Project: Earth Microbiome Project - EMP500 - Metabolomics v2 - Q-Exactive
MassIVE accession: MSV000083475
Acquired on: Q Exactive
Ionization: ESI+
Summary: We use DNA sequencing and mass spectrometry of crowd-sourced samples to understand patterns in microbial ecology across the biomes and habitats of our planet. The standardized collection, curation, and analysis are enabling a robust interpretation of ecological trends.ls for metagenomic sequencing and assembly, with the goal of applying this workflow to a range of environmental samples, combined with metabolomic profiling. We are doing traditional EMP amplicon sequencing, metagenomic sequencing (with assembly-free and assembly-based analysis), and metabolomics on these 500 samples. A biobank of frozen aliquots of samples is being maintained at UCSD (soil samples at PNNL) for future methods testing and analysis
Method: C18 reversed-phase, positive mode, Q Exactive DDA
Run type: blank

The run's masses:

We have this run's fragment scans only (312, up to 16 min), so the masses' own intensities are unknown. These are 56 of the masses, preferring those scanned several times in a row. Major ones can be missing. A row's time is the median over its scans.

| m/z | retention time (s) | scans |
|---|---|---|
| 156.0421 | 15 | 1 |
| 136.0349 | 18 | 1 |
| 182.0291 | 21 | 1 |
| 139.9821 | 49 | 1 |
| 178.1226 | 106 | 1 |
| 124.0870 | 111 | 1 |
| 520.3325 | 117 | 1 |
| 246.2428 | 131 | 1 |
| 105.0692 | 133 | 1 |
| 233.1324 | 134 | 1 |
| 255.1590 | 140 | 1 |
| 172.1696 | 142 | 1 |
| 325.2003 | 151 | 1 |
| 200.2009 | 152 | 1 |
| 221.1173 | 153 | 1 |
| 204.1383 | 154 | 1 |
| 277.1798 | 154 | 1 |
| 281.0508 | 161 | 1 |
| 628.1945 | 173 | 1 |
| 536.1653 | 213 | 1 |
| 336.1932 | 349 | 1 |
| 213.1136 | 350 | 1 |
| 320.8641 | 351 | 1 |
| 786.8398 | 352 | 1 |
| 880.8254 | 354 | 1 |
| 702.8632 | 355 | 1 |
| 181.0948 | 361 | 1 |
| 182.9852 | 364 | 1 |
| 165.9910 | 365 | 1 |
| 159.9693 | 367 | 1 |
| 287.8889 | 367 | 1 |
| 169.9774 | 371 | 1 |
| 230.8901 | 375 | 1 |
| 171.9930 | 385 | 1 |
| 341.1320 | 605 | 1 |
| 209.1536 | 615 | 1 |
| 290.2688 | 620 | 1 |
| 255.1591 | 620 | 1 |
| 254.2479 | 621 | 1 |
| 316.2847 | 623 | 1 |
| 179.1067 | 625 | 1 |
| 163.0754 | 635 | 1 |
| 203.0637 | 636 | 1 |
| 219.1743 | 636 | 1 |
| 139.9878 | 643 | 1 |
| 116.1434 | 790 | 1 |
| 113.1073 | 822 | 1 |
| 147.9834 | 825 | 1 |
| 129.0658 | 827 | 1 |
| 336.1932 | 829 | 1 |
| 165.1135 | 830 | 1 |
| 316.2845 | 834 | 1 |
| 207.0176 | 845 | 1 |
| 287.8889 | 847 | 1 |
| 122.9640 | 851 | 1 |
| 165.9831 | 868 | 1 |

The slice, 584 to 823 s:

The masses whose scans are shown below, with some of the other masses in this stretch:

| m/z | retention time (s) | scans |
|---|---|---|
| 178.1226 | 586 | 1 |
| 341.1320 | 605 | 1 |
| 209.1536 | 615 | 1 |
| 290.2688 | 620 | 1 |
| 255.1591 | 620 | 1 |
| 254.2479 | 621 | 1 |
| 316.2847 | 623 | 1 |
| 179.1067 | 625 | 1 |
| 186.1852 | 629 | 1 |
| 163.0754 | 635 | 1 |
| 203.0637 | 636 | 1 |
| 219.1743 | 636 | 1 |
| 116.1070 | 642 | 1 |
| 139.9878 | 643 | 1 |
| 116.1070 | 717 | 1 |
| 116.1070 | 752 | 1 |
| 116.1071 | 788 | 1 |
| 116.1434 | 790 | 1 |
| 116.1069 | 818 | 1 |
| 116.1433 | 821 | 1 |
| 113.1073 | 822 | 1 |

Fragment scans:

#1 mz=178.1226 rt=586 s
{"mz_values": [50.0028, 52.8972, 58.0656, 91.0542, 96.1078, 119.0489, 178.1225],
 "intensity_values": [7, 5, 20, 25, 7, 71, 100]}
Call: Ion formula C11H16NO+; adduct and structure open.
Peak assignments: 178.1225 C11H16NO+ (precursor); 119.0489 C8H7O+ (loss of C3H9N); 91.0542 C7H7+ (loss of C4H9NO); 58.0656 C3H8N+; 50.0028 C3N+
Structure candidates for C11H16NO [M]+, most likely first: 0.18 (3-formylphenyl)methyl-trimethylazanium, C[N+](C)(C)Cc1cccc(C=O)c1; 0.18 (2-formylphenyl)methyl-trimethylazanium, C[N+](C)(C)Cc1ccccc1C=O; 0.16 trimethyl(phenacyl)azanium, C[N+](C)(C)CC(=O)c1ccccc1; 0.04 (4-formylphenyl)methyl-trimethylazanium, C[N+](C)(C)Cc1ccc(C=O)cc1; 0.44 something else

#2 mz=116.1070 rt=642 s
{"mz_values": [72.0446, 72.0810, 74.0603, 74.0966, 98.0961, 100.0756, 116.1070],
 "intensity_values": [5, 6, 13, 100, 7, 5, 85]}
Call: Ion formula C6H14NO+; adduct and structure open.
Peak assignments: 116.1070 C6H14NO+ (precursor); 100.0756 C5H10NO+ (loss of CH4); 98.0961 C6H12N+ (loss of H2O); 74.0966 C4H12N+ (loss of C2H2O); 74.0603 C3H8NO+ (loss of C3H6); 72.0810 C4H10N+ (loss of C2H4O); 72.0446 C3H6NO+ (loss of C3H8)

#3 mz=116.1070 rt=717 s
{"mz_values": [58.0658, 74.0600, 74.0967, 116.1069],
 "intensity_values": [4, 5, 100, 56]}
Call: Ion formula C6H14NO+; adduct and structure open.
Peak assignments: 116.1069 C6H14NO+ (precursor); 74.0967 C4H12N+ (loss of C2H2O); 74.0600 C3H8NO+ (loss of C3H6); 58.0658 C3H8N+ (loss of C3H6O)

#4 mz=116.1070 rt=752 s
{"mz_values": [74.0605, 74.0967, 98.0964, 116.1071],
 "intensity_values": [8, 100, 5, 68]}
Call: Ion formula C6H14NO+; adduct and structure open.
Peak assignments: 116.1071 C6H14NO+ (precursor); 98.0964 C6H12N+ (loss of H2O); 74.0967 C4H12N+ (loss of C2H2O); 74.0605 C3H8NO+ (loss of C3H6)

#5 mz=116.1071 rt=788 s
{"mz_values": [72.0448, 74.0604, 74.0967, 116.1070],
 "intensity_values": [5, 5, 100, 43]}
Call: Ion formula C6H14NO+; adduct and structure open. Likely class: Carboxylic acids and derivatives.
Peak assignments: 116.1070 C6H14NO+ (precursor); 74.0967 C4H12N+ (loss of C2H2O); 74.0604 C3H8NO+ (loss of C3H6); 72.0448 C3H6NO+ (loss of C3H8)

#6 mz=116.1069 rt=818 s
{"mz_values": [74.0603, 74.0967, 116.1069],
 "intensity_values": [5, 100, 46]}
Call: Ion formula C6H14NO+; adduct and structure open.
Peak assignments: 116.1069 C6H14NO+ (precursor); 74.0967 C4H12N+ (loss of C2H2O); 74.0603 C3H8NO+ (loss of C3H6)

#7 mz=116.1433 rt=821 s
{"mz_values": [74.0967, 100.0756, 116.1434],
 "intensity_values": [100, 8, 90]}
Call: Likely formula C7H17N ([M+H]+, ion C7H18N+).
Peak assignments: 116.1434 C7H18N+ (precursor); 74.0967 C4H12N+ (loss of C3H6)

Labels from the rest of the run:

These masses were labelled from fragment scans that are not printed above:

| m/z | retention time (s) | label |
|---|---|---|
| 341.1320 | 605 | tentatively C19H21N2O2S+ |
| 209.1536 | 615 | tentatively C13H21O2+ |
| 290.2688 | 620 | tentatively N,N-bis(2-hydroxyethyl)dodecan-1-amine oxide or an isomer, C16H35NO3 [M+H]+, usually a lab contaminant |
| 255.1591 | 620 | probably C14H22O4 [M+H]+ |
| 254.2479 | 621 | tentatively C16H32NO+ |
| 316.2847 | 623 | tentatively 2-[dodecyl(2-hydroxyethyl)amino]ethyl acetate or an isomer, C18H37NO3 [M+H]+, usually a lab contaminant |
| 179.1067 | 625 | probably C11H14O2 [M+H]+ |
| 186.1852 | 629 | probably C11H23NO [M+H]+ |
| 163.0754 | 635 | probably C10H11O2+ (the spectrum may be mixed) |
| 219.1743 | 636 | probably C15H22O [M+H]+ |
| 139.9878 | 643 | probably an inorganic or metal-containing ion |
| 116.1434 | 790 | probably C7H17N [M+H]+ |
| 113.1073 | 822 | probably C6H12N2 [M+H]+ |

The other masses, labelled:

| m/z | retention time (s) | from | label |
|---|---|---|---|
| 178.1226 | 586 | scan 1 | C11H16NO+ |
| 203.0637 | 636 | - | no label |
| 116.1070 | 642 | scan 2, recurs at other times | C6H14NO+ (perhaps background, or a peak's tail) |
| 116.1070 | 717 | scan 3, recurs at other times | C6H14NO+ (perhaps background, or a peak's tail) |
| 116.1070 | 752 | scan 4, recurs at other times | C6H14NO+ (perhaps background, or a peak's tail) |
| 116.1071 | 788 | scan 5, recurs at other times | C6H14NO+ (perhaps background, or a peak's tail) |
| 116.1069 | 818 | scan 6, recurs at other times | C6H14NO+ (perhaps background, or a peak's tail) |
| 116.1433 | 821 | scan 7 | probably C7H17N [M+H]+ |